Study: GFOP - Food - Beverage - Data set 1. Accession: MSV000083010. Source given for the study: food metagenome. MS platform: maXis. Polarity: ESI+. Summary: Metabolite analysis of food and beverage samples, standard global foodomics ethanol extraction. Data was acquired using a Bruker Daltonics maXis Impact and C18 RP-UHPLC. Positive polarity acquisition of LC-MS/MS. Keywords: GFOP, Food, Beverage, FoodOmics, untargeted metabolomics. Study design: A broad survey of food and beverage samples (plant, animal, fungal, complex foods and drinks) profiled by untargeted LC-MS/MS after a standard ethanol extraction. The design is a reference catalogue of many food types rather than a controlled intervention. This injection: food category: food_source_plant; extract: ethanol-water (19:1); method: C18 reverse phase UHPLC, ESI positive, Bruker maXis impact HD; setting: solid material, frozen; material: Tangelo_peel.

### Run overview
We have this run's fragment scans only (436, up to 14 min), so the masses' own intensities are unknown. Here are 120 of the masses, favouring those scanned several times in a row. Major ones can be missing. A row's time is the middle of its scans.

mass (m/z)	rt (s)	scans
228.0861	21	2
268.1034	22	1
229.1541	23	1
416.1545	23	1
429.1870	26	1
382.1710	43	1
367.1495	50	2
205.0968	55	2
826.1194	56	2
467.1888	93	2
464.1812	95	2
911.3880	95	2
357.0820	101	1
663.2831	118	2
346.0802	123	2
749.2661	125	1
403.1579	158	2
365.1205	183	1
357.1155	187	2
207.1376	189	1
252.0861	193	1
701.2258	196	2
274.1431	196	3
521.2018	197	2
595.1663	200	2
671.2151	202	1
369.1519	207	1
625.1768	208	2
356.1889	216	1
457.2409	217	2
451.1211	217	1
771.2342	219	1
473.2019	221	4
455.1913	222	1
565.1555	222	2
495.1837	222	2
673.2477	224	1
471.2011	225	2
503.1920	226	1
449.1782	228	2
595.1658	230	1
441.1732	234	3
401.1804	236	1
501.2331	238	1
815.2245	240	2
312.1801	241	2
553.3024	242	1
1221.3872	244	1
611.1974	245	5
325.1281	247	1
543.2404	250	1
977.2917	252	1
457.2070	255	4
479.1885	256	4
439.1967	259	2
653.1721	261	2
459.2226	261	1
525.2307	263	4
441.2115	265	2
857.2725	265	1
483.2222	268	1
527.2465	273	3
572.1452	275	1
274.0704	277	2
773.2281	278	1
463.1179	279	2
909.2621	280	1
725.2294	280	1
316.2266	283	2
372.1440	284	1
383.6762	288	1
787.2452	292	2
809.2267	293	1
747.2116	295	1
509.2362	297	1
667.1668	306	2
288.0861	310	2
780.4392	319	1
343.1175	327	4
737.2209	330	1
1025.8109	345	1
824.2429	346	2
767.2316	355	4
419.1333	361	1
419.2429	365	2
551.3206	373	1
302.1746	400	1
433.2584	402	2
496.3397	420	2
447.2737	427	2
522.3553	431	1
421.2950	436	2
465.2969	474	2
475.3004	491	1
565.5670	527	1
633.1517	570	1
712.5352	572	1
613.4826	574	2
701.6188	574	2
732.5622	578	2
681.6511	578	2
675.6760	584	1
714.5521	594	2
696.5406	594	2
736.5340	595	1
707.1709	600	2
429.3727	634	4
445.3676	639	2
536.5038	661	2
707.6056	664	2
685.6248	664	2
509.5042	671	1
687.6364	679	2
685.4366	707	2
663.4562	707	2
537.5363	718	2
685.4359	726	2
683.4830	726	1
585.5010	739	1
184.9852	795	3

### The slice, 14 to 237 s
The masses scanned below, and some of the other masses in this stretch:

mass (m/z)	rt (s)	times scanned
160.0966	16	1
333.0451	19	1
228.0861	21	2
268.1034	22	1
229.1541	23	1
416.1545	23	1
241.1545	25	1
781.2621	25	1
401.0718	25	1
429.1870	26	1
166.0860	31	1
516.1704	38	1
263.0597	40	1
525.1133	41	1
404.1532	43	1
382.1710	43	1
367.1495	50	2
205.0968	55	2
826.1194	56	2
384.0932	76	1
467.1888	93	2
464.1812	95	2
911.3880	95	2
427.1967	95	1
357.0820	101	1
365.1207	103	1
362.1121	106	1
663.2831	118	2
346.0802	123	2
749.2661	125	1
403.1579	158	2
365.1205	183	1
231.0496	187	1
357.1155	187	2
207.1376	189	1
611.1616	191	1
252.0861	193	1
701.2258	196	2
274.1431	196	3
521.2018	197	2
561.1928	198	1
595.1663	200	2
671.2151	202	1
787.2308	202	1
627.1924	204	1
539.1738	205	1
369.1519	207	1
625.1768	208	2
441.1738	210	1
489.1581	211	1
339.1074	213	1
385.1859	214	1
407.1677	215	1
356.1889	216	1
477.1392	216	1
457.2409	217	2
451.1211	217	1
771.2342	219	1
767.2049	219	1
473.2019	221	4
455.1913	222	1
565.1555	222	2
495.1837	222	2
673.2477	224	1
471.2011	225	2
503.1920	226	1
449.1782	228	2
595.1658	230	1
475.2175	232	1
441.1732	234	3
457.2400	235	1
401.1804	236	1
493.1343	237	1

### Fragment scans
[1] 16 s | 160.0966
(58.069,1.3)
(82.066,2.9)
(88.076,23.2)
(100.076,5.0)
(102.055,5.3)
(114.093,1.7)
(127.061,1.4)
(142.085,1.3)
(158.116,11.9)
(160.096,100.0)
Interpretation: Ion C7H14NO3+, likely [M+H]+ of C7H13NO3; structure open. Confidence 0.84.
Peaks:
- m/z 82.066 C5H8N+
- m/z 88.076 C4H10NO+
- m/z 100.076 C5H10NO+
- m/z 102.055 C4H8NO2+
- m/z 160.096 precursor

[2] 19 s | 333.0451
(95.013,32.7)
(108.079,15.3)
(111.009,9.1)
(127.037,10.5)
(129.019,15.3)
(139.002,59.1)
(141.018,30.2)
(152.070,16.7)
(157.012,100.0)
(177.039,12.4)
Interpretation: Mass differences fit C6H8O6 to 157.012. By mass alone: 141.018 C6H5O4+, 129.019 C5H5O4+.

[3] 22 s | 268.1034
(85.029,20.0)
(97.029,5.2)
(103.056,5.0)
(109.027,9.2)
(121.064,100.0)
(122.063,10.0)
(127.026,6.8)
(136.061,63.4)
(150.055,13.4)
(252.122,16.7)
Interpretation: Tentatively Adenosine, Nc1ncnc2c1ncn2C1OC(CO)C(O)C1O or a related isomer (C10H13N5O4, [M+H]+). A better scan would help confirm this. Confidence 0.70.
Peaks:
- m/z 85.029 C4H5O2+
- m/z 109.027 C6H5O2+
- m/z 150.055 C8H8NO2+
Candidates for C10H13N5O4 [M+H]+, with the chance of each:
- Adenosine, Nc1ncnc2c1ncn2C1OC(CO)C(O)C1O 0.39
- 2-(6-aminopurin-9-yl)-2-(hydroxymethyl)oxolane-3,4-diol, Nc1ncnc2c1ncn2C1(CO)OCC(O)C1O 0.04
- other 0.57

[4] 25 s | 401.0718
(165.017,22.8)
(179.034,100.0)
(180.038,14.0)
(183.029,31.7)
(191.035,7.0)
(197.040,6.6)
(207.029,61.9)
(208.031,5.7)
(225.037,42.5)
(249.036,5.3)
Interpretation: Best ion formula, uncertain: C16H17O12+. Confidence 0.84.
Peaks:
- m/z 165.017 C8H5O4+
- m/z 179.034 C9H7O4+
- m/z 183.029 C8H7O5+
- m/z 207.029 C10H7O5+

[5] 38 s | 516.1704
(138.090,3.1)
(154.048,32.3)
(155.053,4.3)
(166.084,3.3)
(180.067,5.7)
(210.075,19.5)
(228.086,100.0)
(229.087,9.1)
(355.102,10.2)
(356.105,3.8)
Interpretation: Unknown.

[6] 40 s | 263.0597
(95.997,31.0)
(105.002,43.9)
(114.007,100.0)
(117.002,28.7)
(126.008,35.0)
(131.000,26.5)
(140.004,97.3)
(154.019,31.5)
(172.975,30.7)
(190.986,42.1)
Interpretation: Mass differences fit C6H10O4 to 117.002.

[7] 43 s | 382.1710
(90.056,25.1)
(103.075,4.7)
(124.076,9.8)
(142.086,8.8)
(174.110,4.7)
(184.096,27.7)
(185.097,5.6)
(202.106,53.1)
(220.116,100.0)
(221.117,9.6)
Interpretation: The ion is C15H28NO10+.

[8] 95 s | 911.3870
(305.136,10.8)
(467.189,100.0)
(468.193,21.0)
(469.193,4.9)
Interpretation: Best ion formula, uncertain: C42H64NaO20+. Confidence 0.89.

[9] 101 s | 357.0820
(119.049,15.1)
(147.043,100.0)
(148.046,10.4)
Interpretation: Likely Coumaroyl + C6H9O8, O=C(C=Cc1ccc(O)cc1)OC(C(=O)O)C(O)C(O)C(O)C(=O)O (C15H16O10, [M+H]+). Confidence 0.81.
Peaks:
- m/z 119.049 C8H7O+
- m/z 147.043 C9H7O2+ coumaroyl acylium
Candidates for C15H16O10 [M+H]+, with the chance of each:
- Coumaroyl + C6H9O8, O=C(C=Cc1ccc(O)cc1)OC(C(=O)O)C(O)C(O)C(O)C(=O)O 0.81
- other 0.19

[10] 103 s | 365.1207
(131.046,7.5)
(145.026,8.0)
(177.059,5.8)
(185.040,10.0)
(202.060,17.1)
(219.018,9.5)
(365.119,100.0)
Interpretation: Tentatively coniferin, COc1cc(C=CCO)ccc1OC1OC(CO)C(O)C(O)C1O or a related isomer (C16H22O8, [M+Na]+). A better scan would help confirm this. Confidence 0.67.
Peaks:
- m/z 131.046 C7H8NaO+
- m/z 145.026 C7H6NaO2+
- m/z 202.060 C10H11NaO3+•
- m/z 365.119 precursor

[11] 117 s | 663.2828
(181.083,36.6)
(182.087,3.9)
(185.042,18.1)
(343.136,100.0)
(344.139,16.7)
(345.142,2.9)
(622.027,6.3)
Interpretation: Not annotated.

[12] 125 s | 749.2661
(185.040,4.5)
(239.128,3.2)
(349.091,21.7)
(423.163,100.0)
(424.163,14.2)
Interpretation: Tentative formulas, best first: C37H41N4O13+ 0.08.

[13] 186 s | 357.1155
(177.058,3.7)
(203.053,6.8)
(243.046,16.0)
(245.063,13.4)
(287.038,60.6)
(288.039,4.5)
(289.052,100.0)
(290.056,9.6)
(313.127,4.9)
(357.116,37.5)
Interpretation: Ion C14H22NaO9+, likely [M+Na]+ of C14H22O9; structure open. Confidence 0.86.
Peaks:
- m/z 203.053 C6H12NaO6+
- m/z 243.046 C8H12NaO7+
- m/z 245.063 C8H14NaO7+
- m/z 287.038 C9H12NaO9+
- m/z 289.052 C9H14NaO9+
- m/z 357.116 precursor
Candidates for C14H22O9 [M+Na]+, with the chance of each:
- C=CC(C)(C)OC1OC(COC(=O)CC(=O)O)C(O)C(O)C1O (in silico) 0.09
- CC(C)=CCOC1OC(COC(=O)CC(=O)O)C(O)C(O)C1O (in silico) 0.03
- other 0.88

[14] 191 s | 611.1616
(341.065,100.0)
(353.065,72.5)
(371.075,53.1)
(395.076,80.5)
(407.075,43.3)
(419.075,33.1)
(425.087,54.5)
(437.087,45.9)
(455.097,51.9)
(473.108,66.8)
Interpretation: The ion is C27H31O16+.

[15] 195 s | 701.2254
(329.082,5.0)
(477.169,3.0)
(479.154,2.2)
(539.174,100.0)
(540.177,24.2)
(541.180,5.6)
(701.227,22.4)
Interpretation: Ion C29H42NaO18+, likely [M+Na]+ of C29H42O18; structure open. Confidence 0.86.
Peaks:
- m/z 329.082 C12H18NaO9+
- m/z 701.227 precursor

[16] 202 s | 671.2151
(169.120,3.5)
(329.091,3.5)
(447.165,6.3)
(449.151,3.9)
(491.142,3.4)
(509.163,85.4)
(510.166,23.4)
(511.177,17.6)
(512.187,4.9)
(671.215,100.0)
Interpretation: No confident match or formula.

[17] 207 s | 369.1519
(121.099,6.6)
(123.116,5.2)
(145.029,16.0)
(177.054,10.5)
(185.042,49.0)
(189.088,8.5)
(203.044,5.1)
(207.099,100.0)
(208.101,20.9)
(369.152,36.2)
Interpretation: Ion C16H26NaO8+, likely [M+Na]+ of C16H26O8; structure open. Confidence 0.96.
Peaks:
- m/z 123.116 C9H15+
- m/z 145.029 C9H5O2+
- m/z 177.054 C10H9O3+
- m/z 185.042 C6H10NaO5+
- m/z 189.088 C10H14NaO2+
- m/z 207.099 C10H16NaO3+
- m/z 369.152 precursor

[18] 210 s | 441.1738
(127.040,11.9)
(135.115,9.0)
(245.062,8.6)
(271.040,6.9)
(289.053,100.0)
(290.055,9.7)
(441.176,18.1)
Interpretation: Ion C19H30NaO10+, likely [M+Na]+ of C19H30O10; structure open. Confidence 0.96.
Peaks:
- m/z 245.062 C8H14NaO7+
- m/z 289.053 C9H14NaO9+
- m/z 441.176 precursor
Candidates for C19H30O10 [M+Na]+, with the chance of each:
- CC(C)C1=CC(OC2OC(COC(=O)CC(=O)O)C(O)C(O)C2O)C(C)(O)CC1 0.11
- other 0.89

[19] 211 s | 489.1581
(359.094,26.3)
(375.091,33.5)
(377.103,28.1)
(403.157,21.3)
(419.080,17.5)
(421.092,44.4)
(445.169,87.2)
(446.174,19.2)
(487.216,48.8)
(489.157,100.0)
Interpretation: Mass differences fit C3H2O3 to 403.157.

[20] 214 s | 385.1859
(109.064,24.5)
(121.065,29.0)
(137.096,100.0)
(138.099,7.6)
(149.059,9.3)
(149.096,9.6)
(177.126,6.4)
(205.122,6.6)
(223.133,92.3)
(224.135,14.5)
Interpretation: Ion C19H29O8+, likely [M+H]+ of C19H28O8; structure open. Confidence 0.96.
Peaks:
- m/z 109.064 C7H9O+
- m/z 121.065 C8H9O+
- m/z 137.096 C9H13O+
- m/z 149.059 C9H9O2+
- m/z 149.096 C10H13O+
- m/z 205.122 C13H17O2+
- m/z 223.133 C13H19O3+
Candidates for C19H28O8 [M+H]+, with the chance of each:
- CC1=CC(=O)CC(C)(C)C1C=CC(=O)COC1OC(CO)C(O)C(O)C1O (in silico) 0.10
- Excoecarioside B, CC1C=CC2(O1)C(COC1OC(CO)C(O)C(O)C1O)=CC(=O)CC2(C)C 0.07
- other 0.83

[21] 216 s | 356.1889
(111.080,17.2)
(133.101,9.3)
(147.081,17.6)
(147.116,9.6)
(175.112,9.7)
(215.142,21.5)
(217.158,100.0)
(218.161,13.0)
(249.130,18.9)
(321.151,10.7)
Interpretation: The ion is C18H30NO4S+. Confidence 0.93.
Peaks:
- m/z 111.080 C7H11O+
- m/z 133.101 C10H13+
- m/z 147.081 C10H11O+
- m/z 147.116 C11H15+
- m/z 175.112 C12H15O+
- m/z 215.142 C15H19O+
- m/z 217.158 C15H21O+
- m/z 249.130 C15H21OS+
- m/z 321.151 C18H25O3S+

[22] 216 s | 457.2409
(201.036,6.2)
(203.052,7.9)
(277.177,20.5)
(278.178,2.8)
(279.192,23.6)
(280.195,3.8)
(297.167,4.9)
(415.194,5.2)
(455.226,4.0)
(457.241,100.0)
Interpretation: Ion C21H38NaO9+, likely [M+Na]+ of C21H38O9; structure open. Confidence 0.93.
Peaks:
- m/z 201.036 C6H10NaO6+
- m/z 203.052 C6H12NaO6+
- m/z 277.177 C15H26NaO3+
- m/z 279.192 C15H28NaO3+
- m/z 297.167 C14H26NaO5+
- m/z 415.194 C18H32NaO9+
- m/z 457.241 precursor

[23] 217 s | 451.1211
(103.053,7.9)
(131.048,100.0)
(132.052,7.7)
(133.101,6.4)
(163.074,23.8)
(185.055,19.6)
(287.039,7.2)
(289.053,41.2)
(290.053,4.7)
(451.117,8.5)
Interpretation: Best ion formula, uncertain: C19H24NaO11+. Another ion of the same compound would help confirm this. Confidence 0.55.
Peaks:
- m/z 103.053 C8H7+
- m/z 131.048 C9H7O+
- m/z 133.101 C10H13+
- m/z 163.074 C10H11O2+
- m/z 287.039 C11H11O9+
- m/z 289.053 C9H14NaO9+
- m/z 451.117 precursor

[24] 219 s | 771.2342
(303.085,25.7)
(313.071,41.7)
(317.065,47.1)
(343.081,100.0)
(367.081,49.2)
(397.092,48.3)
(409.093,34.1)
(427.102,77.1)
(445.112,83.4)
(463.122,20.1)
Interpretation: Tentatively 7-O-[alpha-rhamnosyl-(1->2)-glucosyl]isoscoparin, COc1cc(-c2cc(=O)c3c(O)c(C4OC(CO)C(O)C(O)C4O)c(OC4OC(CO)C(O)C(O)C4OC4OC(C)C(O)C(O)C4O)cc3o2)ccc1O or a related isomer (C34H42O20, [M+H]+). Confidence 0.52. Class: Flavonoids.
Peaks:
- m/z 303.085 C16H15O6+
- m/z 313.071 C17H13O6+
- m/z 317.065 C16H13O7+
- m/z 343.081 C18H15O7+
- m/z 367.081 C20H15O7+
- m/z 397.092 C21H17O8+
- m/z 427.102 C22H19O9+
- m/z 445.112 C22H21O10+
- m/z 463.122 C22H23O11+

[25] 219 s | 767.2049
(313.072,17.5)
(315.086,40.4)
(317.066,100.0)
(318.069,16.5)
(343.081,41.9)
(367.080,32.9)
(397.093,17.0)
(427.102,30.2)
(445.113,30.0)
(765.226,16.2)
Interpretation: Best ion formula, uncertain: C34H39O20+. Confidence 0.67.
Peaks:
- m/z 315.086 C17H15O6+
- m/z 317.066 C16H13O7+
- m/z 343.081 C18H15O7+
- m/z 367.080 C20H15O7+
- m/z 427.102 C22H19O9+
- m/z 445.113 C22H21O10+

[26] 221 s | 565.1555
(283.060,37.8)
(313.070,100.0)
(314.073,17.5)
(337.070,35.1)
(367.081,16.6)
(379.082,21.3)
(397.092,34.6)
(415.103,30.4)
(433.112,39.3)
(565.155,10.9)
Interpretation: Ion C26H29O14+, likely [M+H]+ of C26H28O14; structure open. Confidence 0.96.
Peaks:
- m/z 283.060 C16H11O5+
- m/z 313.070 C17H13O6+
- m/z 337.070 C19H13O6+
- m/z 367.081 C20H15O7+
- m/z 397.092 C21H17O8+
- m/z 415.103 C21H19O9+
- m/z 433.112 C21H21O10+
- m/z 565.155 precursor
Candidates for C26H28O14 [M+H]+, with the chance of each:
- O=c1cc(-c2ccc(O)cc2)oc2c(C3OC(CO)C(O)C(O)C3OC3OCC(O)C(O)C3O)c(O)cc(O)c12 0.34
- Isovitexin 2''-O-arabinoside, O=c1cc(-c2ccc(O)cc2)oc2cc(O)c(C3OC(CO)C(O)C(O)C3OC3OCC(O)C(O)C3O)c(O)c12 0.13
- other 0.53

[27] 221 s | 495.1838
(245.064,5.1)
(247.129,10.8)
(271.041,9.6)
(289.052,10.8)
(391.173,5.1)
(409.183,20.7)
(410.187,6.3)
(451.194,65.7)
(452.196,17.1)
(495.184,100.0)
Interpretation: Ion C22H32NaO11+, likely [M+Na]+ of C22H32O11; structure open. Confidence 0.94.
Peaks:
- m/z 245.064 C10H13O7+
- m/z 247.129 C13H20NaO3+
- m/z 271.041 C9H12NaO8+
- m/z 289.052 C9H14NaO9+
- m/z 409.183 C19H30NaO8+
- m/z 451.194 C21H32NaO9+
- m/z 495.184 precursor

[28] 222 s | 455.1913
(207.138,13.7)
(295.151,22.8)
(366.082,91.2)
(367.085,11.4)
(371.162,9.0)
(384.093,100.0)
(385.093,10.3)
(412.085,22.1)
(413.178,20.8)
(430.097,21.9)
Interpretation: The ion is C22H31O10+. A better scan would help confirm this. Some main peaks are unassigned, so the spectrum may be mixed.

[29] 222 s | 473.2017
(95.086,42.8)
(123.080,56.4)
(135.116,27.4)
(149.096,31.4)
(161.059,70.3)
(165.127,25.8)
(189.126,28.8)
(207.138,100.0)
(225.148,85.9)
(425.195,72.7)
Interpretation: Comes out with scan 27, and the two masses fit one molecule, C22H32O11, as [M+Na]+ there and [M+H]+ here. So this ion is probably C22H33O11+.
Peaks:
- m/z 95.086 C7H11+
- m/z 123.080 C8H11O+
- m/z 135.116 C10H15+
- m/z 149.096 C10H13O+
- m/z 161.059 C10H9O2+
- m/z 165.127 C11H17O+
- m/z 207.138 C13H19O2+
- m/z 225.148 C13H21O3+

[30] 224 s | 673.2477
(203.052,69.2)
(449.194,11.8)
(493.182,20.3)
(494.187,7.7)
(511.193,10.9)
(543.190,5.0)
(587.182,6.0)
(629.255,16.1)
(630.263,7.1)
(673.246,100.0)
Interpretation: Tentatively CC1(C)OC2CC(=O)OCC23C1CC(=O)C1(C)C3CCC(C)(C(OC2OC(CO)C(O)C(O)C2O)c2ccoc2)C12OC2C(=O)O or a related isomer (C32H42O14, [M+Na]+). Confidence 0.55. Class: Prenol lipids.
Peaks:
- m/z 203.052 C6H12NaO6+
- m/z 493.182 C26H30NaO8+
- m/z 511.193 C26H32NaO9+
- m/z 629.255 C31H42NaO12+
- m/z 673.246 precursor

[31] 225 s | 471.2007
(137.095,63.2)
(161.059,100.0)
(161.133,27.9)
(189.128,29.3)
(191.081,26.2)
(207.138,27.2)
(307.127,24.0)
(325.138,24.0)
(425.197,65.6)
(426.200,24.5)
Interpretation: Tentatively Limonin, CC1(C)OC2CC(=O)OCC23C1CC(=O)C1(C)C3CCC2(C)C(c3ccoc3)OC(=O)C3OC321 or a related isomer (C26H30O8, [M+H]+). Confidence 0.68.
Peaks:
- m/z 137.095 C9H13O+
- m/z 161.059 C10H9O2+
- m/z 161.133 C12H17+
- m/z 207.138 C13H19O2+
Candidates for C26H30O8 [M+H]+, with the chance of each:
- Limonin, CC1(C)OC2CC(=O)OCC23C1CC(=O)C1(C)C3CCC2(C)C(c3ccoc3)OC(=O)C3OC321 0.36
- CC12COC3C1C(C)(C=CC(=O)O2)C1CCC2(C)C(c4ccoc4)OC(=O)C4OC42C1(C)C3O 0.08
- CC1(C)OC2CC(=O)OCC23C1CC(=O)C1(C)C3CCC2(C)C(c3ccco3)OC(=O)C3OC321 0.04
- other 0.52

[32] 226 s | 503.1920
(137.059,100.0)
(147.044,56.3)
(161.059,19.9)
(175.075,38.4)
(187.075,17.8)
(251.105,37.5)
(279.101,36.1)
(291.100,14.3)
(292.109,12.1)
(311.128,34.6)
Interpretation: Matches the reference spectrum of Dehydrodiconiferyl alcohol 4-O-beta-D-glucopyranoside. Formula C26H32O11, ion [M+H-H2O]+, structure COc1cc(C2Oc3c(OC)cc(C=CCO)cc3C2CO)ccc1OC1OC(CO)C(O)C(O)C1O. Regioisomers cannot be ruled out by MS2. (2-arylbenzofuran flavonoids).
Peaks:
- m/z 137.059 C8H9O2+
- m/z 161.059 C10H9O2+
- m/z 175.075 C11H11O2+
- m/z 187.075 C12H11O2+
- m/z 251.105 C17H15O2+
- m/z 279.101 C18H15O3+
- m/z 291.100 C19H15O3+
- m/z 292.109 C19H16O3+•
- m/z 311.128 C19H19O4+

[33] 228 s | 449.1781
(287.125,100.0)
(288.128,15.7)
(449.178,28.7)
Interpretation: Ion C21H30NaO9+, likely [M+Na]+ of C21H30O9; structure open. Confidence 0.93.
Peaks:
- m/z 287.125 C15H20NaO4+
- m/z 449.178 precursor

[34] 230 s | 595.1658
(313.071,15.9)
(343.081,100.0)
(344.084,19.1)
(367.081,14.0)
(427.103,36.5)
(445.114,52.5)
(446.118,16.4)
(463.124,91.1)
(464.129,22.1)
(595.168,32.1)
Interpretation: The ion is C27H31O15+.

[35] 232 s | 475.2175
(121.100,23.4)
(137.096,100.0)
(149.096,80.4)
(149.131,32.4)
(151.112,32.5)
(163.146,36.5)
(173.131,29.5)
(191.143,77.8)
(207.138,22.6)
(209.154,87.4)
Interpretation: The ion is C22H35O11+. Confidence 1.00.
Peaks:
- m/z 121.100 C9H13+
- m/z 137.096 C9H13O+
- m/z 149.096 C10H13O+
- m/z 149.131 C11H17+
- m/z 151.112 C10H15O+
- m/z 173.131 C13H17+
- m/z 191.143 C13H19O+
- m/z 207.138 C13H19O2+
- m/z 209.154 C13H21O2+

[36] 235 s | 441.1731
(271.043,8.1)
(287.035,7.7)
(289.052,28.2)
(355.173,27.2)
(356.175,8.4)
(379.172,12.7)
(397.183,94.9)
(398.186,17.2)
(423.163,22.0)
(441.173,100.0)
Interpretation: Ion C19H30NaO10+, likely [M+Na]+ of C19H30O10; structure open. Confidence 0.97.
Peaks:
- m/z 271.043 C11H11O8+
- m/z 289.052 C9H14NaO9+
- m/z 355.173 C16H28NaO7+
- m/z 379.172 C18H28NaO7+
- m/z 397.183 C18H30NaO8+
- m/z 423.163 C19H28NaO9+
- m/z 441.173 precursor
Candidates for C19H30O10 [M+Na]+, with the chance of each:
- CC(C)C1=CC(OC2OC(COC(=O)CC(=O)O)C(O)C(O)C2O)C(C)(O)CC1 0.12
- C=CC(C)(O)CCC=C(C)COC1OC(COC(=O)CC(=O)O)C(O)C(O)C1O (in silico) 0.08
- other 0.80

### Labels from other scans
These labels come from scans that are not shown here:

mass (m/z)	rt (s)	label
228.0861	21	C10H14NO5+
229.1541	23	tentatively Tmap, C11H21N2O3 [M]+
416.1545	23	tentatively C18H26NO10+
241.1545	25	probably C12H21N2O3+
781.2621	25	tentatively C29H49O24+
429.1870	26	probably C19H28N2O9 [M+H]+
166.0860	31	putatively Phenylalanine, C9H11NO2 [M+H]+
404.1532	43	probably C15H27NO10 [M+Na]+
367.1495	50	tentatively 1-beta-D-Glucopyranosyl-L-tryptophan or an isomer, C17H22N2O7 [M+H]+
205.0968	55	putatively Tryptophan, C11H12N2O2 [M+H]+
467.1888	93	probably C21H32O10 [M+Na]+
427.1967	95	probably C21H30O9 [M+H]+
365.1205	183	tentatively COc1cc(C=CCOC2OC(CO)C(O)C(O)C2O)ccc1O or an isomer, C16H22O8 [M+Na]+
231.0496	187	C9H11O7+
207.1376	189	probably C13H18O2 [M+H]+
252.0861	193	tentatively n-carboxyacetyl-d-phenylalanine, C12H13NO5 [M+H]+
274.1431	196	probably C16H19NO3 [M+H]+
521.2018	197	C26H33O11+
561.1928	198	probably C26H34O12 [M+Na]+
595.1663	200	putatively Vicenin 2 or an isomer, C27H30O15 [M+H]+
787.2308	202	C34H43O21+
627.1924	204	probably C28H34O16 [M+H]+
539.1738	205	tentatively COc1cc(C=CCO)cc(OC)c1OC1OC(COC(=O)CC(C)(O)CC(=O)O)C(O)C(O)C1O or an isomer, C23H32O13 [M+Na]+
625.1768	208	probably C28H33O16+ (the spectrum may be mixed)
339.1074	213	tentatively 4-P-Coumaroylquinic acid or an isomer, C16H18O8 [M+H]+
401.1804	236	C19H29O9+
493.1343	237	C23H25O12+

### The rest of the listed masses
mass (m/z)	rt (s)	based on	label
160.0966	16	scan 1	probably C7H13NO3 [M+H]+
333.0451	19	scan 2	unknown
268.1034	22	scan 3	tentatively Adenosine or an isomer, C10H13N5O4 [M+H]+
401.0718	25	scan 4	tentatively C16H17O12+
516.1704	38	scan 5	unknown
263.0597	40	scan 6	unknown
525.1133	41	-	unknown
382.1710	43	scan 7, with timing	probably [M+H]+ of the molecule that gives 404.1532 (C15H27NO10)
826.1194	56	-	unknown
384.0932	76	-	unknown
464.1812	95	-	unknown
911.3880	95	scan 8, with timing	probably [2M+Na]+ of the molecule that gives 467.1888 (C21H32O10)
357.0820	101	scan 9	likely Coumaroyl + C6H9O8, C15H16O10 [M+H]+
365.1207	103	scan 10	tentatively coniferin or an isomer, C16H22O8 [M+Na]+
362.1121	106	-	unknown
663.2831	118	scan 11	unknown
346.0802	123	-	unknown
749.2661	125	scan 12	unknown
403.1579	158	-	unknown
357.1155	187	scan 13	probably C14H22O9 [M+Na]+
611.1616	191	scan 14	probably C27H31O16+
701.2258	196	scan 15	probably C29H42O18 [M+Na]+
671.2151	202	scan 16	unknown
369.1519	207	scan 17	probably C16H26O8 [M+Na]+
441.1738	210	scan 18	probably C19H30O10 [M+Na]+
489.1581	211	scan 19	unknown
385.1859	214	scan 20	probably C19H28O8 [M+H]+
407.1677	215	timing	probably [M+Na]+ of the molecule that gives 385.1859 (C19H28O8)
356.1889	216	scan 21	C18H30NO4S+
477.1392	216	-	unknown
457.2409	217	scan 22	probably C21H38O9 [M+Na]+
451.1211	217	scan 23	tentatively C19H24NaO11+
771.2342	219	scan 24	tentatively 7-O-[alpha-rhamnosyl-(1->2)-glucosyl]isoscoparin or an isomer, C34H42O20 [M+H]+
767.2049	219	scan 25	tentatively C34H39O20+
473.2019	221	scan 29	probably C22H32O11 [M+H]+
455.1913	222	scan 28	probably C22H31O10+ (the spectrum may be mixed)
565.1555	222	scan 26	probably C26H28O14 [M+H]+
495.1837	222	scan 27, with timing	probably [M+Na]+ of the molecule that gives 473.2019 (C22H32O11)
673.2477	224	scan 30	tentatively CC1(C)OC2CC(=O)OCC23C1CC(=O)C1(C)C3CCC(C)(C(OC2OC(CO)C(O)C(O)C2O)c2ccoc2)C12OC2C(=O)O or an isomer, C32H42O14 [M+Na]+
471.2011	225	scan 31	tentatively Limonin or an isomer, C26H30O8 [M+H]+
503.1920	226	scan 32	putatively Dehydrodiconiferyl alcohol 4-O-beta-D-glucopyranoside or an isomer, C26H32O11 [M+H-H2O]+
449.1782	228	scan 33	probably C21H30O9 [M+Na]+
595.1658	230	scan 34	probably C27H31O15+
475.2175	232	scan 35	C22H35O11+
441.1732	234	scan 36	probably C19H30O10 [M+Na]+
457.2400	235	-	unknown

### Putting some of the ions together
- At 43 s, 2 masses probably come from one molecule, C15H27NO10: 404.1532 [M+Na]+ and 382.1710 [M+H]+.
- At 93 s, 2 masses probably come from one molecule, C21H32O10: 467.1888 [M+Na]+ and 911.3880 [2M+Na]+.
- At 214 s, 2 masses probably come from one molecule, C19H28O8: 385.1859 [M+H]+ and 407.1677 [M+Na]+.
- At 221 s, 2 masses probably come from one molecule, C22H32O11: 473.2019 [M+H]+ and 495.1837 [M+Na]+.